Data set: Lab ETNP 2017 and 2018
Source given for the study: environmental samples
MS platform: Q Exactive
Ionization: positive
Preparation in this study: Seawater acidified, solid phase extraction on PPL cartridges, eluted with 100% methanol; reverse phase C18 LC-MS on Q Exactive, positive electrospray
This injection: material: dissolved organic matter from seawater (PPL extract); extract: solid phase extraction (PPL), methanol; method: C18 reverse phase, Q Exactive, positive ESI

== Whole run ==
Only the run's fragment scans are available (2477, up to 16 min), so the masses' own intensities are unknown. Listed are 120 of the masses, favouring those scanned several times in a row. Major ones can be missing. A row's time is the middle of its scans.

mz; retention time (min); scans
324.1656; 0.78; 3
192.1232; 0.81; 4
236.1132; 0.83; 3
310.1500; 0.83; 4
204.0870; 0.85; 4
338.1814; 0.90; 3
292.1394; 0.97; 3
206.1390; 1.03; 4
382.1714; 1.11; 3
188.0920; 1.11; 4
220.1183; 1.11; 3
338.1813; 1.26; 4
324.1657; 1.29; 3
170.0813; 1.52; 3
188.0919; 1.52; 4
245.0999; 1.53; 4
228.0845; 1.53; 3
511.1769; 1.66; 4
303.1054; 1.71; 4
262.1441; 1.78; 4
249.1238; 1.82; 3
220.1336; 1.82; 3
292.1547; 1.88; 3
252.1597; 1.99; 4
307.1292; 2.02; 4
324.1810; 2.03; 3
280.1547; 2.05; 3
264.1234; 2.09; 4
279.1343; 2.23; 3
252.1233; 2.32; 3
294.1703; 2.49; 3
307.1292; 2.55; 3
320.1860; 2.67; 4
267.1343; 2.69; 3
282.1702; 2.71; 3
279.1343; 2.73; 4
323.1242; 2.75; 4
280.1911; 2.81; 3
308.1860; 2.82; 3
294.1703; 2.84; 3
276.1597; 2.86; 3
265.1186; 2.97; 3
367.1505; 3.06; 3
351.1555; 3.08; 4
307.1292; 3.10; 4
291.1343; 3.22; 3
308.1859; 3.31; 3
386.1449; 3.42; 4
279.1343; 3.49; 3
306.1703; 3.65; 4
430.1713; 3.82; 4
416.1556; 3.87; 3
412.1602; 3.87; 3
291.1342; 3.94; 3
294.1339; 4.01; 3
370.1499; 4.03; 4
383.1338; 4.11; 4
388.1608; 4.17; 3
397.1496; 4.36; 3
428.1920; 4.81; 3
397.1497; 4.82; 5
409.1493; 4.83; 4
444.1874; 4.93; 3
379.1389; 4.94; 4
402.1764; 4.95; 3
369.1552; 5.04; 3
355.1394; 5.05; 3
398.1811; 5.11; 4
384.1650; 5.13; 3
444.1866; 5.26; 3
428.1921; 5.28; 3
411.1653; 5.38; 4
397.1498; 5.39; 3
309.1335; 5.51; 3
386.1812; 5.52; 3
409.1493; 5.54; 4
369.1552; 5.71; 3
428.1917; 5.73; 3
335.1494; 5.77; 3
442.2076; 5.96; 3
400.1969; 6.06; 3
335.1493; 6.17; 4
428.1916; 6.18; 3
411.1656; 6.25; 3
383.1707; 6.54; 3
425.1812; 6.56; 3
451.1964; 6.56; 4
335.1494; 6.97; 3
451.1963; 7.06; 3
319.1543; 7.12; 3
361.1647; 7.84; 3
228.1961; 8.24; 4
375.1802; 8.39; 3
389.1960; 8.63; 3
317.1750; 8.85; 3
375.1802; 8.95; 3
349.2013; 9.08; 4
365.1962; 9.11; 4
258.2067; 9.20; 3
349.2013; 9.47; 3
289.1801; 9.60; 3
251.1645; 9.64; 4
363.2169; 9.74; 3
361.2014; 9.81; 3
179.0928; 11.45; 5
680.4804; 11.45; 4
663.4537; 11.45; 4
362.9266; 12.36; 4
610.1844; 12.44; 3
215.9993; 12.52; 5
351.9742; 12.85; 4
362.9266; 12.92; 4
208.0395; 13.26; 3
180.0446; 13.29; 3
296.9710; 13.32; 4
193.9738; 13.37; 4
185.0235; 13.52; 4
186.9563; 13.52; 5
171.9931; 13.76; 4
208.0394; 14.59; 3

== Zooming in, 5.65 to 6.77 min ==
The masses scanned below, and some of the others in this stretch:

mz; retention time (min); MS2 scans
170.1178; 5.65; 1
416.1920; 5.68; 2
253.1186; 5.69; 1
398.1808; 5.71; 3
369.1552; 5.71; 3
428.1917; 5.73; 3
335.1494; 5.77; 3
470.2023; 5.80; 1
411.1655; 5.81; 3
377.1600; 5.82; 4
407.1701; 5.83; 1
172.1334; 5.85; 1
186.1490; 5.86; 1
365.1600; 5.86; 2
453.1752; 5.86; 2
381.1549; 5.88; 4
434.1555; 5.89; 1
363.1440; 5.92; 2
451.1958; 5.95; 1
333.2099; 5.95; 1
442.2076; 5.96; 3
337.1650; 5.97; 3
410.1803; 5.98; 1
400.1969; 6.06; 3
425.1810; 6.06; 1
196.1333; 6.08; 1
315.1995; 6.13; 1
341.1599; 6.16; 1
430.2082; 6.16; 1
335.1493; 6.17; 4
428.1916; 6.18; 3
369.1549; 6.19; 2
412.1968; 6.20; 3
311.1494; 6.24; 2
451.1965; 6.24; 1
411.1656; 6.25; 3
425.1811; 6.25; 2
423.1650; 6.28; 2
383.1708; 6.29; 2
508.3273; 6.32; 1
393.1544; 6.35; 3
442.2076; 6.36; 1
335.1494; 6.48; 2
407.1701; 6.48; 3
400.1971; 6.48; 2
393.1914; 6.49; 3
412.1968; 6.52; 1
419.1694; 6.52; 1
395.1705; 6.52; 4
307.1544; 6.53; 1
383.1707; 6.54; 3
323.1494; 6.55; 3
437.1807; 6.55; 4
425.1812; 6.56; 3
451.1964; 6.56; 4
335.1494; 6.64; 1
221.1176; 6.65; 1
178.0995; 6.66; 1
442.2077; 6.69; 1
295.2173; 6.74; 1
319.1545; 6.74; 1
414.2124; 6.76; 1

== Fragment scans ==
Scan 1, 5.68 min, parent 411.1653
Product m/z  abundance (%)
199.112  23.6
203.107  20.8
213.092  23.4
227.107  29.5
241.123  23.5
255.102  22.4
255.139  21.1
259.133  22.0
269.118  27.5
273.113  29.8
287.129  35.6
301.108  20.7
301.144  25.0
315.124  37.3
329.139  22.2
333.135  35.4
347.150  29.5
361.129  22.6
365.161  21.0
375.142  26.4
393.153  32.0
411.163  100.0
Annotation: Ion formula C20H27O9+; adduct and structure open. (p = 1.00).
Assigned peaks:
  m/z 199.112 C14H15O+
  m/z 203.107 C13H15O2+
  m/z 213.092 C14H13O2+
  m/z 227.107 C15H15O2+
  m/z 241.123 C16H17O2+
  m/z 255.139 C17H19O2+
  m/z 259.133 C16H19O3+
  m/z 269.118 C17H17O3+
  m/z 273.113 C16H17O4+
  m/z 287.129 C17H19O4+
  m/z 301.108 C17H17O5+
  m/z 301.144 C18H21O4+
  m/z 315.124 C18H19O5+
  m/z 329.139 C19H21O5+
  m/z 333.135 C18H21O6+
  m/z 347.150 C19H23O6+
  m/z 361.129 C19H21O7+
  m/z 365.161 C19H25O7+
  m/z 411.163 C20H27O9+ (precursor)

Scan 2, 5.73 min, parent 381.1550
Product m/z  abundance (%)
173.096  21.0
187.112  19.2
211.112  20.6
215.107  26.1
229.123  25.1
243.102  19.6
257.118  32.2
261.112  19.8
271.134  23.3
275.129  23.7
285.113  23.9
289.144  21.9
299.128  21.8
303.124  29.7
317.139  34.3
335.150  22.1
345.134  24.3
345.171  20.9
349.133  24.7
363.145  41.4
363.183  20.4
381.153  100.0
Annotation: Ion formula C19H25O8+; adduct and structure open. (p = 1.00).
Assigned peaks:
  m/z 173.096 C12H13O+
  m/z 187.112 C13H15O+
  m/z 211.112 C15H15O+
  m/z 215.107 C14H15O2+
  m/z 229.123 C15H17O2+
  m/z 243.102 C15H15O3+
  m/z 257.118 C16H17O3+
  m/z 261.112 C15H17O4+
  m/z 271.134 C17H19O3+
  m/z 275.129 C16H19O4+
  m/z 285.113 C17H17O4+
  m/z 289.144 C17H21O4+
  m/z 299.128 C18H19O4+
  m/z 303.124 C17H19O5+
  m/z 317.139 C18H21O5+
  m/z 335.150 C18H23O6+
  m/z 345.134 C19H21O6+
  m/z 363.145 C19H23O7+
  m/z 381.153 C19H25O8+ (precursor)

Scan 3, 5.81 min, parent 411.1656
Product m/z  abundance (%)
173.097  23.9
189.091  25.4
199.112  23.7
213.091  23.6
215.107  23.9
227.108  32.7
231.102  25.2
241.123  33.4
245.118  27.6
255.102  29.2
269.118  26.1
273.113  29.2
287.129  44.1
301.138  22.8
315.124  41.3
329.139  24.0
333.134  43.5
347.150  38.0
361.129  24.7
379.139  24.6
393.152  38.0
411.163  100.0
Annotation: Ion formula C20H27O9+; adduct and structure open. (p = 1.00).
Assigned peaks:
  m/z 173.097 C12H13O+
  m/z 189.091 C12H13O2+
  m/z 199.112 C14H15O+
  m/z 213.091 C14H13O2+
  m/z 215.107 C14H15O2+
  m/z 227.108 C15H15O2+
  m/z 231.102 C14H15O3+
  m/z 241.123 C16H17O2+
  m/z 245.118 C15H17O3+
  m/z 269.118 C17H17O3+
  m/z 273.113 C16H17O4+
  m/z 287.129 C17H19O4+
  m/z 315.124 C18H19O5+
  m/z 329.139 C19H21O5+
  m/z 333.134 C18H21O6+
  m/z 347.150 C19H23O6+
  m/z 361.129 C19H21O7+
  m/z 379.139 C19H23O8+
  m/z 411.163 C20H27O9+ (precursor)

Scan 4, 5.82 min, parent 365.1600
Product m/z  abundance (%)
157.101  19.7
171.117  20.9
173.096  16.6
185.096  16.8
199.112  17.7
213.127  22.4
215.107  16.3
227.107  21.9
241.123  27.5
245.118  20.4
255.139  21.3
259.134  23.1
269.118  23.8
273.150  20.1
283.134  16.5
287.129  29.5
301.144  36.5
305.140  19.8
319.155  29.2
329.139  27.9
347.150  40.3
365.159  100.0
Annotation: Ion formula C19H25O7+; adduct and structure open. (p = 1.00).
Assigned peaks:
  m/z 157.101 C12H13+
  m/z 171.117 C13H15+
  m/z 173.096 C12H13O+
  m/z 185.096 C13H13O+
  m/z 199.112 C14H15O+
  m/z 213.127 C15H17O+
  m/z 215.107 C14H15O2+
  m/z 227.107 C15H15O2+
  m/z 241.123 C16H17O2+
  m/z 245.118 C15H17O3+
  m/z 255.139 C17H19O2+
  m/z 259.134 C16H19O3+
  m/z 269.118 C17H17O3+
  m/z 273.150 C17H21O3+
  m/z 283.134 C18H19O3+
  m/z 287.129 C17H19O4+
  m/z 301.144 C18H21O4+
  m/z 319.155 C18H23O5+
  m/z 329.139 C19H21O5+
  m/z 347.150 C19H23O6+
  m/z 365.159 C19H25O7+ (precursor)

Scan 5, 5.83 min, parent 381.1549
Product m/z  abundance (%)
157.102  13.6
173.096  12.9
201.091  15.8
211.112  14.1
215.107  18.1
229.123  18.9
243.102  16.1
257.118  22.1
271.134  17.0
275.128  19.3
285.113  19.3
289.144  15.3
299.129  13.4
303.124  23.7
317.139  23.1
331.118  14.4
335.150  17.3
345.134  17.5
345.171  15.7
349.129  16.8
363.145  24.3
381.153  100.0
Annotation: Ion formula C19H25O8+; adduct and structure open. (p = 1.00).
Assigned peaks:
  m/z 157.102 C12H13+
  m/z 173.096 C12H13O+
  m/z 201.091 C13H13O2+
  m/z 211.112 C15H15O+
  m/z 215.107 C14H15O2+
  m/z 229.123 C15H17O2+
  m/z 243.102 C15H15O3+
  m/z 257.118 C16H17O3+
  m/z 271.134 C17H19O3+
  m/z 275.128 C16H19O4+
  m/z 285.113 C17H17O4+
  m/z 289.144 C17H21O4+
  m/z 299.129 C18H19O4+
  m/z 303.124 C17H19O5+
  m/z 317.139 C18H21O5+
  m/z 331.118 C18H19O6+
  m/z 335.150 C18H23O6+
  m/z 345.134 C19H21O6+
  m/z 349.129 C18H21O7+
  m/z 363.145 C19H23O7+
  m/z 381.153 C19H25O8+ (precursor)

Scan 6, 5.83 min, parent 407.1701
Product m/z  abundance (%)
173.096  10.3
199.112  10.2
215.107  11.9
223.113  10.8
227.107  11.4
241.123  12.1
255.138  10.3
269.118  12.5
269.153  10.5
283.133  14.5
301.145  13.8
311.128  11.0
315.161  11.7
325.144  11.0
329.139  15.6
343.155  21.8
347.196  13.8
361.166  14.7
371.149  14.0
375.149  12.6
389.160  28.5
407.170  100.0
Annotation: Ion formula C21H27O8+; adduct and structure open. (p = 0.99).
Assigned peaks:
  m/z 173.096 C12H13O+
  m/z 199.112 C14H15O+
  m/z 215.107 C14H15O2+
  m/z 227.107 C15H15O2+
  m/z 241.123 C16H17O2+
  m/z 255.138 C17H19O2+
  m/z 269.118 C17H17O3+
  m/z 269.153 C18H21O2+
  m/z 283.133 C18H19O3+
  m/z 301.145 C18H21O4+
  m/z 311.128 C19H19O4+
  m/z 325.144 C20H21O4+
  m/z 329.139 C19H21O5+
  m/z 343.155 C20H23O5+
  m/z 361.166 C20H25O6+
  m/z 371.149 C21H23O6+
  m/z 389.160 C21H25O7+
  m/z 407.170 C21H27O8+ (precursor)

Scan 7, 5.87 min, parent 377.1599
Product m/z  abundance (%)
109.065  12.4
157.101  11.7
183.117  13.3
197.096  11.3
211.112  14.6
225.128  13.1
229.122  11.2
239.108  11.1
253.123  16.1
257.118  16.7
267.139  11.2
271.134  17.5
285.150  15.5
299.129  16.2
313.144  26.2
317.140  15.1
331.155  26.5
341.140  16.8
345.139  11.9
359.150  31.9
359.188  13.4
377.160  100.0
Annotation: Ion formula C20H25O7+; adduct and structure open. (p = 1.00).
Assigned peaks:
  m/z 109.065 C7H9O+
  m/z 157.101 C12H13+
  m/z 183.117 C14H15+
  m/z 197.096 C14H13O+
  m/z 211.112 C15H15O+
  m/z 225.128 C16H17O+
  m/z 229.122 C15H17O2+
  m/z 239.108 C16H15O2+
  m/z 253.123 C17H17O2+
  m/z 257.118 C16H17O3+
  m/z 267.139 C18H19O2+
  m/z 271.134 C17H19O3+
  m/z 285.150 C18H21O3+
  m/z 299.129 C18H19O4+
  m/z 313.144 C19H21O4+
  m/z 331.155 C19H23O5+
  m/z 341.140 C20H21O5+
  m/z 359.150 C20H23O6+
  m/z 377.160 C20H25O7+ (precursor)

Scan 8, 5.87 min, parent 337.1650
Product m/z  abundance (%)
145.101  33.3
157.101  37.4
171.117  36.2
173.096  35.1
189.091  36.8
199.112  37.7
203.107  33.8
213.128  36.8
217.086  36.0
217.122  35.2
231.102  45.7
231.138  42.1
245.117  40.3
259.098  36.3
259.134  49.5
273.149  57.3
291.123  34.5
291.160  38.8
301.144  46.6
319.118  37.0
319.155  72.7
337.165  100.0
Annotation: Ion formula C18H25O6+; adduct and structure open. (p = 1.00).
Assigned peaks:
  m/z 145.101 C11H13+
  m/z 157.101 C12H13+
  m/z 171.117 C13H15+
  m/z 173.096 C12H13O+
  m/z 189.091 C12H13O2+
  m/z 199.112 C14H15O+
  m/z 203.107 C13H15O2+
  m/z 213.128 C15H17O+
  m/z 217.086 C13H13O3+
  m/z 217.122 C14H17O2+
  m/z 231.102 C14H15O3+
  m/z 231.138 C15H19O2+
  m/z 245.117 C15H17O3+
  m/z 259.098 C15H15O4+
  m/z 259.134 C16H19O3+
  m/z 273.149 C17H21O3+
  m/z 291.123 C16H19O5+
  m/z 291.160 C17H23O4+
  m/z 301.144 C18H21O4+
  m/z 319.155 C18H23O5+
  m/z 337.165 C18H25O6+ (precursor)

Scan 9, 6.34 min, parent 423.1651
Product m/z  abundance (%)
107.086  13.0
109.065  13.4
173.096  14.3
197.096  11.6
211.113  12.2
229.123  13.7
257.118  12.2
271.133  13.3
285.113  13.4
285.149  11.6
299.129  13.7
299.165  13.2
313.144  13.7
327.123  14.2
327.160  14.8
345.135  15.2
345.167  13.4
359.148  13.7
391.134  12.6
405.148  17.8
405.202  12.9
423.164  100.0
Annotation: Best ion formula, uncertain: C21H27O9+. (p = 0.72).
Assigned peaks:
  m/z 107.086 C8H11+
  m/z 109.065 C7H9O+
  m/z 173.096 C12H13O+
  m/z 197.096 C14H13O+
  m/z 211.113 C15H15O+
  m/z 229.123 C15H17O2+
  m/z 257.118 C16H17O3+
  m/z 271.133 C17H19O3+
  m/z 285.113 C17H17O4+
  m/z 285.149 C18H21O3+
  m/z 299.129 C18H19O4+
  m/z 299.165 C19H23O3+
  m/z 313.144 C19H21O4+
  m/z 327.123 C19H19O5+
  m/z 327.160 C20H23O4+
  m/z 423.164 C21H27O9+ (precursor)

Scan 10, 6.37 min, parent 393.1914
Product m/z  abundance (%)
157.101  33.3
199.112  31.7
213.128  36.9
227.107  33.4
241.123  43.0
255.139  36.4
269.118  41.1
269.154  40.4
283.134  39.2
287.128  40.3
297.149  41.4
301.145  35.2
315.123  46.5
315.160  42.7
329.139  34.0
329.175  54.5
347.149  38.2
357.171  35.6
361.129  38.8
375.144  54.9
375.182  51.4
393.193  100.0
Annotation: Likely formula C21H28O7 ([M+H]+, ion C21H29O7+). (p = 0.86).
Assigned peaks:
  m/z 157.101 C12H13+
  m/z 199.112 C14H15O+
  m/z 213.128 C15H17O+
  m/z 227.107 C15H15O2+
  m/z 241.123 C16H17O2+
  m/z 255.139 C17H19O2+
  m/z 269.154 C18H21O2+
  m/z 283.134 C18H19O3+
  m/z 287.128 C17H19O4+
  m/z 297.149 C19H21O3+
  m/z 301.145 C18H21O4+
  m/z 315.123 C18H19O5+
  m/z 315.160 C19H23O4+
  m/z 329.139 C19H21O5+
  m/z 329.175 C20H25O4+
  m/z 347.149 C19H23O6+
  m/z 357.171 C21H25O5+
  m/z 393.193 C21H29O7+ (precursor)

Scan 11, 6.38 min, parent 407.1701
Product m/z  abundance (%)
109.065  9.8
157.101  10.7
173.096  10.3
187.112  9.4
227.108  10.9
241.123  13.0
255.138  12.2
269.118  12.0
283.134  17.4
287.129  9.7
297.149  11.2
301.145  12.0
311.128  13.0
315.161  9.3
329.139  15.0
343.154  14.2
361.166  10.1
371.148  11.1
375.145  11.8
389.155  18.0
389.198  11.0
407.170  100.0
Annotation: Likely formula C21H26O8 ([M+H]+, ion C21H27O8+). (p = 0.75).
Assigned peaks:
  m/z 109.065 C7H9O+
  m/z 157.101 C12H13+
  m/z 173.096 C12H13O+
  m/z 187.112 C13H15O+
  m/z 227.108 C15H15O2+
  m/z 241.123 C16H17O2+
  m/z 255.138 C17H19O2+
  m/z 269.118 C17H17O3+
  m/z 283.134 C18H19O3+
  m/z 287.129 C17H19O4+
  m/z 297.149 C19H21O3+
  m/z 301.145 C18H21O4+
  m/z 311.128 C19H19O4+
  m/z 329.139 C19H21O5+
  m/z 343.154 C20H23O5+
  m/z 361.166 C20H25O6+
  m/z 375.145 C20H23O7+
  m/z 407.170 C21H27O8+ (precursor)

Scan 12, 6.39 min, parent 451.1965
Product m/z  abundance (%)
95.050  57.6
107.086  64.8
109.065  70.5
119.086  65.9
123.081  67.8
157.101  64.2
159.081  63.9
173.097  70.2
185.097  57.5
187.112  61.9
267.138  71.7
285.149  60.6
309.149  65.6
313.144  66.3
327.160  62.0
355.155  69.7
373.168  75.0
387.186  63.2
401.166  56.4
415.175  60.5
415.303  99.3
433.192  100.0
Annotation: Best ion formula, uncertain: C23H31O9+. (p = 0.73).
Assigned peaks:
  m/z 95.050 C6H7O+
  m/z 107.086 C8H11+
  m/z 109.065 C7H9O+
  m/z 119.086 C9H11+
  m/z 123.081 C8H11O+
  m/z 157.101 C12H13+
  m/z 159.081 C11H11O+
  m/z 173.097 C12H13O+
  m/z 185.097 C13H13O+
  m/z 187.112 C13H15O+
  m/z 267.138 C18H19O2+
  m/z 285.149 C18H21O3+
  m/z 309.149 C20H21O3+
  m/z 313.144 C19H21O4+
  m/z 327.160 C20H23O4+
  m/z 355.155 C21H23O5+
  m/z 415.175 C23H27O7+

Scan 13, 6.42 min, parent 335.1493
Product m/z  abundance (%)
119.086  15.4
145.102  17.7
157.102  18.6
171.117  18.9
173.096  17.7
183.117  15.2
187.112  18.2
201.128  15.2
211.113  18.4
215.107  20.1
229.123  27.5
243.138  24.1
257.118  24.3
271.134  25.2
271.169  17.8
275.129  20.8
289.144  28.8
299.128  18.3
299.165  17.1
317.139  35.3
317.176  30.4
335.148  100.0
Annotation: Likely formula C18H22O6 ([M+H]+, ion C18H23O6+). (p = 0.74).
Assigned peaks:
  m/z 119.086 C9H11+
  m/z 145.102 C11H13+
  m/z 157.102 C12H13+
  m/z 171.117 C13H15+
  m/z 173.096 C12H13O+
  m/z 183.117 C14H15+
  m/z 187.112 C13H15O+
  m/z 201.128 C14H17O+
  m/z 211.113 C15H15O+
  m/z 215.107 C14H15O2+
  m/z 229.123 C15H17O2+
  m/z 243.138 C16H19O2+
  m/z 257.118 C16H17O3+
  m/z 271.134 C17H19O3+
  m/z 275.129 C16H19O4+
  m/z 289.144 C17H21O4+
  m/z 299.128 C18H19O4+
  m/z 317.139 C18H21O5+
  m/z 335.148 C18H23O6+ (precursor)

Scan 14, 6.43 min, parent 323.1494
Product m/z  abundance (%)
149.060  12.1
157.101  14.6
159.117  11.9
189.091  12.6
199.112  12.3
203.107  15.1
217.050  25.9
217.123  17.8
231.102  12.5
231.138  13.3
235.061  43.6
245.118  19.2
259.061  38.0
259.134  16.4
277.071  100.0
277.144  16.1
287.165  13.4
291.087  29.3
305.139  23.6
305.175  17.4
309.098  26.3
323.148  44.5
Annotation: Likely formula C17H22O6 ([M+H]+, ion C17H23O6+). (p = 0.86).
Assigned peaks:
  m/z 149.060 C9H9O2+
  m/z 157.101 C12H13+
  m/z 159.117 C12H15+
  m/z 189.091 C12H13O2+
  m/z 199.112 C14H15O+
  m/z 203.107 C13H15O2+
  m/z 217.123 C14H17O2+
  m/z 231.102 C14H15O3+
  m/z 231.138 C15H19O2+
  m/z 235.061 C12H11O5+
  m/z 245.118 C15H17O3+
  m/z 259.134 C16H19O3+
  m/z 277.144 C16H21O4+
  m/z 305.139 C17H21O5+
  m/z 323.148 C17H23O6+ (precursor)

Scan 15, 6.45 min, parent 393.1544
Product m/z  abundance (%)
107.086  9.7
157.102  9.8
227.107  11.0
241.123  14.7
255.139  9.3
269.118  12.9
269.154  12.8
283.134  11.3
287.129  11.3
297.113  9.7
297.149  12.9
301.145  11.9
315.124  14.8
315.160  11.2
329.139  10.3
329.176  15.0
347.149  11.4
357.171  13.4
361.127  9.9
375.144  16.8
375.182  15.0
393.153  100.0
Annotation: Likely formula C20H24O8 ([M+H]+, ion C20H25O8+). (p = 0.83).
Chance of each structure for C20H24O8 [M+H]+:
  COC(=O)C(C)C1OC(=O)C=C2C1C(O)C1OC(=O)C3(C)CC4OC4C2(C)C13 (in silico) 7%
  COC(=O)C(C)c1oc(=O)cc2c1CC1OC(=O)C3(C)C(O)C(C)OC2(C)C13 5%
  CC1C(=O)OC2CC34C5CC(C(C)(C)C)C36C(OC(=O)C6O)OC4(C(=O)O5)C21 4%
  none of these 84%
Assigned peaks:
  m/z 107.086 C8H11+
  m/z 157.102 C12H13+
  m/z 227.107 C15H15O2+
  m/z 241.123 C16H17O2+
  m/z 255.139 C17H19O2+
  m/z 269.118 C17H17O3+
  m/z 269.154 C18H21O2+
  m/z 283.134 C18H19O3+
  m/z 287.129 C17H19O4+
  m/z 297.113 C18H17O4+
  m/z 297.149 C19H21O3+
  m/z 301.145 C18H21O4+
  m/z 315.124 C18H19O5+
  m/z 315.160 C19H23O4+
  m/z 329.139 C19H21O5+
  m/z 347.149 C19H23O6+
  m/z 375.144 C20H23O7+
  m/z 393.153 C20H25O8+ (precursor)

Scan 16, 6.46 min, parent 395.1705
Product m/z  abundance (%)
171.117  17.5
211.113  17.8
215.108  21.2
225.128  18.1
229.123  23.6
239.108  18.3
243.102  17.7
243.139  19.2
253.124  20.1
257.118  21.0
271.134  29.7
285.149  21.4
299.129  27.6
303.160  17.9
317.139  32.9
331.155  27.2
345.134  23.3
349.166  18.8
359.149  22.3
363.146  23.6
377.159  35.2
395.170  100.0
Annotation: Likely formula C20H26O8 ([M+H]+, ion C20H27O8+). (p = 0.97).
Assigned peaks:
  m/z 171.117 C13H15+
  m/z 211.113 C15H15O+
  m/z 215.108 C14H15O2+
  m/z 225.128 C16H17O+
  m/z 229.123 C15H17O2+
  m/z 243.102 C15H15O3+
  m/z 243.139 C16H19O2+
  m/z 257.118 C16H17O3+
  m/z 271.134 C17H19O3+
  m/z 285.149 C18H21O3+
  m/z 299.129 C18H19O4+
  m/z 303.160 C18H23O4+
  m/z 317.139 C18H21O5+
  m/z 331.155 C19H23O5+
  m/z 345.134 C19H21O6+
  m/z 349.166 C19H25O6+
  m/z 359.149 C20H23O6+
  m/z 395.170 C20H27O8+ (precursor)

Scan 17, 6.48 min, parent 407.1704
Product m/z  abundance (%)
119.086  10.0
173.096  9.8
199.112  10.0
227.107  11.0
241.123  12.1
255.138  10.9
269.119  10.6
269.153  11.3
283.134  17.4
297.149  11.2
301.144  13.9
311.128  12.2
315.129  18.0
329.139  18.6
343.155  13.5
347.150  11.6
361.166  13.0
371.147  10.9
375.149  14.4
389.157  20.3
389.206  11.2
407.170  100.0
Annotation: Likely formula C21H26O8 ([M+H]+, ion C21H27O8+). (p = 0.84).
Assigned peaks:
  m/z 119.086 C9H11+
  m/z 173.096 C12H13O+
  m/z 199.112 C14H15O+
  m/z 227.107 C15H15O2+
  m/z 241.123 C16H17O2+
  m/z 255.138 C17H19O2+
  m/z 269.153 C18H21O2+
  m/z 283.134 C18H19O3+
  m/z 297.149 C19H21O3+
  m/z 301.144 C18H21O4+
  m/z 311.128 C19H19O4+
  m/z 329.139 C19H21O5+
  m/z 343.155 C20H23O5+
  m/z 347.150 C19H23O6+
  m/z 361.166 C20H25O6+
  m/z 407.170 C21H27O8+ (precursor)

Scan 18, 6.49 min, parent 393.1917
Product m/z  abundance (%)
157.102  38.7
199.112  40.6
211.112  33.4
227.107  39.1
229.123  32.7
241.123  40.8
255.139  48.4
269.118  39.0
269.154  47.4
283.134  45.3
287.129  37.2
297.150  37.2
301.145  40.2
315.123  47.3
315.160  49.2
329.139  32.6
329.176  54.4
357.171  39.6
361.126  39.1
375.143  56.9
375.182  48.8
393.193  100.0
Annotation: Likely formula C21H28O7 ([M+H]+, ion C21H29O7+). (p = 0.89).
Assigned peaks:
  m/z 157.102 C12H13+
  m/z 199.112 C14H15O+
  m/z 211.112 C15H15O+
  m/z 227.107 C15H15O2+
  m/z 229.123 C15H17O2+
  m/z 241.123 C16H17O2+
  m/z 255.139 C17H19O2+
  m/z 269.154 C18H21O2+
  m/z 283.134 C18H19O3+
  m/z 287.129 C17H19O4+
  m/z 297.150 C19H21O3+
  m/z 301.145 C18H21O4+
  m/z 315.123 C18H19O5+
  m/z 315.160 C19H23O4+
  m/z 329.139 C19H21O5+
  m/z 329.176 C20H25O4+
  m/z 357.171 C21H25O5+
  m/z 393.193 C21H29O7+ (precursor)

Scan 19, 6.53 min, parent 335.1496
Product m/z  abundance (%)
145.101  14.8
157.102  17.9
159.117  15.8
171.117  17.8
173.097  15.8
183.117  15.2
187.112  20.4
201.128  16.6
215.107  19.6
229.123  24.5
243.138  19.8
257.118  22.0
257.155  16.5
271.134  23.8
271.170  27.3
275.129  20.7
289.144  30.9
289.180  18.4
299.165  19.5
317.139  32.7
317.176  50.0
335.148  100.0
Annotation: Likely formula C18H22O6 ([M+H]+, ion C18H23O6+). (p = 0.74).
Assigned peaks:
  m/z 145.101 C11H13+
  m/z 157.102 C12H13+
  m/z 159.117 C12H15+
  m/z 171.117 C13H15+
  m/z 173.097 C12H13O+
  m/z 183.117 C14H15+
  m/z 187.112 C13H15O+
  m/z 201.128 C14H17O+
  m/z 215.107 C14H15O2+
  m/z 229.123 C15H17O2+
  m/z 243.138 C16H19O2+
  m/z 257.118 C16H17O3+
  m/z 257.155 C17H21O2+
  m/z 271.134 C17H19O3+
  m/z 275.129 C16H19O4+
  m/z 289.144 C17H21O4+
  m/z 317.139 C18H21O5+
  m/z 335.148 C18H23O6+ (precursor)

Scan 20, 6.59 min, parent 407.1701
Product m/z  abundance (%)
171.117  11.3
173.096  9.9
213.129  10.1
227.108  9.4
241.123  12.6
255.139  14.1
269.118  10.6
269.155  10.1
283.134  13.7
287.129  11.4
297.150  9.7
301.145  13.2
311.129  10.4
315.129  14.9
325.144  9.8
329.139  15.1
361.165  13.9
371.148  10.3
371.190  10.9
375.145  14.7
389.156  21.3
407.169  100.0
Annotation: Best ion formula, uncertain: C21H27O8+. (p = 0.56).
Chance of each structure for C21H26O8 [M+H]+:
  Ailantinol A, COC(=O)C(C)C1CC(=O)OC2CC3C(C)=CC(=O)C(O)C3(C)C3C(=O)OCC213 15%
  none of these 85%
Assigned peaks:
  m/z 171.117 C13H15+
  m/z 173.096 C12H13O+
  m/z 213.129 C15H17O+
  m/z 227.108 C15H15O2+
  m/z 241.123 C16H17O2+
  m/z 255.139 C17H19O2+
  m/z 269.118 C17H17O3+
  m/z 269.155 C18H21O2+
  m/z 283.134 C18H19O3+
  m/z 287.129 C17H19O4+
  m/z 297.150 C19H21O3+
  m/z 301.145 C18H21O4+
  m/z 311.129 C19H19O4+
  m/z 325.144 C20H21O4+
  m/z 329.139 C19H21O5+
  m/z 361.165 C20H25O6+
  m/z 375.145 C20H23O7+
  m/z 407.169 C21H27O8+ (precursor)

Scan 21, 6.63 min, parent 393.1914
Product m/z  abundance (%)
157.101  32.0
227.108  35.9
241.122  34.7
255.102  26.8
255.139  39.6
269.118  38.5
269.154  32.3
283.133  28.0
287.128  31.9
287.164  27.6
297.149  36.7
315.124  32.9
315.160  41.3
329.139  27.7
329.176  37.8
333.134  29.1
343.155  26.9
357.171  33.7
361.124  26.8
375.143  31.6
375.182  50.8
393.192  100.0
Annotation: Likely formula C21H28O7 ([M+H]+, ion C21H29O7+). (p = 0.90).
Assigned peaks:
  m/z 157.101 C12H13+
  m/z 227.108 C15H15O2+
  m/z 241.122 C16H17O2+
  m/z 255.139 C17H19O2+
  m/z 269.154 C18H21O2+
  m/z 283.133 C18H19O3+
  m/z 287.128 C17H19O4+
  m/z 287.164 C18H23O3+
  m/z 297.149 C19H21O3+
  m/z 315.124 C18H19O5+
  m/z 315.160 C19H23O4+
  m/z 329.139 C19H21O5+
  m/z 329.176 C20H25O4+
  m/z 333.134 C18H21O6+
  m/z 343.155 C20H23O5+
  m/z 357.171 C21H25O5+
  m/z 393.192 C21H29O7+ (precursor)

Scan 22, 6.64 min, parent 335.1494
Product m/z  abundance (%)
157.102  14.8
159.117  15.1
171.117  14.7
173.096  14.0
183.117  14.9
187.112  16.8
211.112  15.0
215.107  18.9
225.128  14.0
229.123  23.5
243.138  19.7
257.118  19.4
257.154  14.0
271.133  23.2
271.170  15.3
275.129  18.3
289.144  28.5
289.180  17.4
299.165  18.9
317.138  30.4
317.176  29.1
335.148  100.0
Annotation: Likely formula C18H22O6 ([M+H]+, ion C18H23O6+). (p = 0.74).
Assigned peaks:
  m/z 157.102 C12H13+
  m/z 159.117 C12H15+
  m/z 171.117 C13H15+
  m/z 173.096 C12H13O+
  m/z 183.117 C14H15+
  m/z 187.112 C13H15O+
  m/z 211.112 C15H15O+
  m/z 215.107 C14H15O2+
  m/z 225.128 C16H17O+
  m/z 229.123 C15H17O2+
  m/z 243.138 C16H19O2+
  m/z 257.118 C16H17O3+
  m/z 257.154 C17H21O2+
  m/z 271.133 C17H19O3+
  m/z 275.129 C16H19O4+
  m/z 289.144 C17H21O4+
  m/z 317.138 C18H21O5+
  m/z 335.148 C18H23O6+ (precursor)

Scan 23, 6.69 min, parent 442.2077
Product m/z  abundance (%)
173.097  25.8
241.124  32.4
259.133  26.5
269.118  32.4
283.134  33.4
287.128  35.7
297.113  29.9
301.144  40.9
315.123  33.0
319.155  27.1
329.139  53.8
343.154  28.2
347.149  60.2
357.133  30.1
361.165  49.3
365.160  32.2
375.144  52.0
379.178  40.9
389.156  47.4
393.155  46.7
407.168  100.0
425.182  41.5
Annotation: Ion formula C21H32NO9+; adduct and structure open. (p = 1.00).
Assigned peaks:
  m/z 173.097 C12H13O+
  m/z 241.124 C16H17O2+
  m/z 259.133 C16H19O3+
  m/z 283.134 C18H19O3+
  m/z 297.113 C18H17O4+
  m/z 301.144 C18H21O4+
  m/z 315.123 C18H19O5+
  m/z 319.155 C18H23O5+
  m/z 329.139 C19H21O5+
  m/z 343.154 C20H23O5+
  m/z 347.149 C19H23O6+
  m/z 357.133 C20H21O6+
  m/z 361.165 C20H25O6+
  m/z 365.160 C19H25O7+
  m/z 375.144 C20H23O7+
  m/z 393.155 C20H25O8+
  m/z 425.182 C21H29O9+

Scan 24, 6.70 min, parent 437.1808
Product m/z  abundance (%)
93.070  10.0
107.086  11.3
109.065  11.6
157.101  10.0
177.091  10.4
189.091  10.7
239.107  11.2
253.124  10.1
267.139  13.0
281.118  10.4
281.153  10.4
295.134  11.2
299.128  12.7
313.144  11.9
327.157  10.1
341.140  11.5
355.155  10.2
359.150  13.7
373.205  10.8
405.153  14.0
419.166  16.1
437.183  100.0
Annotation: Best ion formula, uncertain: C22H29O9+. (p = 0.80).
Chance of each structure for C22H28O9 [M+H]+:
  holocanthone, CC(=O)OC1C(=O)OC2CC3C(C)=CC(=O)C(O)C3(C)C3C4(O)OCC23C1C(C)C4O 18%
  none of these 82%
Assigned peaks:
  m/z 93.070 C7H9+
  m/z 107.086 C8H11+
  m/z 109.065 C7H9O+
  m/z 157.101 C12H13+
  m/z 177.091 C11H13O2+
  m/z 189.091 C12H13O2+
  m/z 239.107 C16H15O2+
  m/z 253.124 C17H17O2+
  m/z 267.139 C18H19O2+
  m/z 281.153 C19H21O2+
  m/z 295.134 C19H19O3+
  m/z 299.128 C18H19O4+
  m/z 313.144 C19H21O4+
  m/z 341.140 C20H21O5+
  m/z 355.155 C21H23O5+
  m/z 359.150 C20H23O6+
  m/z 437.183 C22H29O9+ (precursor)

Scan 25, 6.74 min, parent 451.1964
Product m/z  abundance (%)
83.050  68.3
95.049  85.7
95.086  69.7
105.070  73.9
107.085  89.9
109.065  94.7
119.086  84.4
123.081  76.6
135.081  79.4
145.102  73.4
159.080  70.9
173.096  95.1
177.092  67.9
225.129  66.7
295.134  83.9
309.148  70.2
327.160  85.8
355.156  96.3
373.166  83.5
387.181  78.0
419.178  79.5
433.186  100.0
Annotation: Likely formula C23H30O9 ([M+H]+, ion C23H31O9+). (p = 0.85).
Assigned peaks:
  m/z 83.050 C5H7O+
  m/z 95.049 C6H7O+
  m/z 95.086 C7H11+
  m/z 105.070 C8H9+
  m/z 107.085 C8H11+
  m/z 109.065 C7H9O+
  m/z 119.086 C9H11+
  m/z 123.081 C8H11O+
  m/z 135.081 C9H11O+
  m/z 145.102 C11H13+
  m/z 159.080 C11H11O+
  m/z 173.096 C12H13O+
  m/z 177.092 C11H13O2+
  m/z 225.129 C16H17O+
  m/z 309.148 C20H21O3+
  m/z 327.160 C20H23O4+
  m/z 373.166 C21H25O6+
  m/z 387.181 C22H27O6+
  m/z 433.186 C23H29O8+

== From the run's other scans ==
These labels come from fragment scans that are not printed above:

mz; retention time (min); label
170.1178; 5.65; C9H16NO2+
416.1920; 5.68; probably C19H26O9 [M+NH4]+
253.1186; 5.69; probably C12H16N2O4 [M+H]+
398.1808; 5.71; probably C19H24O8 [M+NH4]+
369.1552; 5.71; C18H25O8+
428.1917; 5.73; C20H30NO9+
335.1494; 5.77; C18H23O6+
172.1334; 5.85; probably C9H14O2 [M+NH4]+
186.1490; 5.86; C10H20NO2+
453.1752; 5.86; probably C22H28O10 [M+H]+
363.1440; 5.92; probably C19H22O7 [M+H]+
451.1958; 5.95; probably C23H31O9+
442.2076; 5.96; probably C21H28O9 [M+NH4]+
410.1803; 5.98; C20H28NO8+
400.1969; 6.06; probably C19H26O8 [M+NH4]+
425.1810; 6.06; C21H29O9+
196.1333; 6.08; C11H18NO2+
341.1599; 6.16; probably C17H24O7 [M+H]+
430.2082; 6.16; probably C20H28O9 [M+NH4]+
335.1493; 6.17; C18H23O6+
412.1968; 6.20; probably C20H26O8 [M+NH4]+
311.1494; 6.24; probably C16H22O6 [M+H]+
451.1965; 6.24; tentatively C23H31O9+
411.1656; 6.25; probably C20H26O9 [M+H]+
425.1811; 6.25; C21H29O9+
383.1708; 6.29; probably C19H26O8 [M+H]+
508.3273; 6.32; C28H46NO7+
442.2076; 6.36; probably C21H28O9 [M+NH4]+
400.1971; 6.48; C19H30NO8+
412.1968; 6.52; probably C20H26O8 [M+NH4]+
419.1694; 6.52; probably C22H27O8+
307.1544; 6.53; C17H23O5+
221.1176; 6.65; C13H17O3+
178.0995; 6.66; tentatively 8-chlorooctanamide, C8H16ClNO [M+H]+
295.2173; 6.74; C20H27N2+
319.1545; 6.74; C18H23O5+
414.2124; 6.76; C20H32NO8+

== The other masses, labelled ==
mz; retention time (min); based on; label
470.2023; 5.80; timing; probably [M+NH4]+ of the molecule that gives 453.1752 (C22H28O10)
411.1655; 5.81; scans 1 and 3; C20H27O9+
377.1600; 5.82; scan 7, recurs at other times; C20H25O7+ (perhaps background, or a peak's tail)
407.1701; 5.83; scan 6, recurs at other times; C21H27O8+ (perhaps background, or a peak's tail)
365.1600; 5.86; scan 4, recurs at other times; C19H25O7+ (perhaps background, or a peak's tail)
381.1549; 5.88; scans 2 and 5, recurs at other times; C19H25O8+ (perhaps background, or a peak's tail)
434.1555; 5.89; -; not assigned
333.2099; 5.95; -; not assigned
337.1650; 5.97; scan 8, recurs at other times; C18H25O6+ (perhaps background, or a peak's tail)
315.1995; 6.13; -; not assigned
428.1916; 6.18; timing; probably [M+NH4]+ of the molecule that gives 411.1656 (C20H26O9)
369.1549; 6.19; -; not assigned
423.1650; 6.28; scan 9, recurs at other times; tentatively C21H27O9+ (perhaps background, or a peak's tail)
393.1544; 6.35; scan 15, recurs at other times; probably C20H24O8 [M+H]+ (perhaps background, or a peak's tail)
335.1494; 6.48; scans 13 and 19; probably C18H22O6 [M+H]+
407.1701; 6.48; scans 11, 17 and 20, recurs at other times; probably C21H26O8 [M+H]+ (perhaps background, or a peak's tail)
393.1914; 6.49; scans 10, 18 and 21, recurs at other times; probably C21H28O7 [M+H]+ (perhaps background, or a peak's tail)
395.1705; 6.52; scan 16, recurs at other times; probably C20H26O8 [M+H]+ (perhaps background, or a peak's tail)
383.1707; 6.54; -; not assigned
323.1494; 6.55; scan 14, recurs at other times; probably C17H22O6 [M+H]+ (perhaps background, or a peak's tail)
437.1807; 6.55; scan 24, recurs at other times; tentatively C22H29O9+ (perhaps background, or a peak's tail)
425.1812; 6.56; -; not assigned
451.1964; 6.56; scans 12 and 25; probably C23H30O9 [M+H]+
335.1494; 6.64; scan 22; probably C18H22O6 [M+H]+
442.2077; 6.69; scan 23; C21H32NO9+

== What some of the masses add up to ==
- At 5.86 min, 2 masses probably come from one molecule, C22H28O10: 453.1752 [M+H]+ and 470.2023 [M+NH4]+.
- At 6.25 min, 2 masses probably come from one molecule, C20H26O9: 411.1656 [M+H]+ and 428.1916 [M+NH4]+.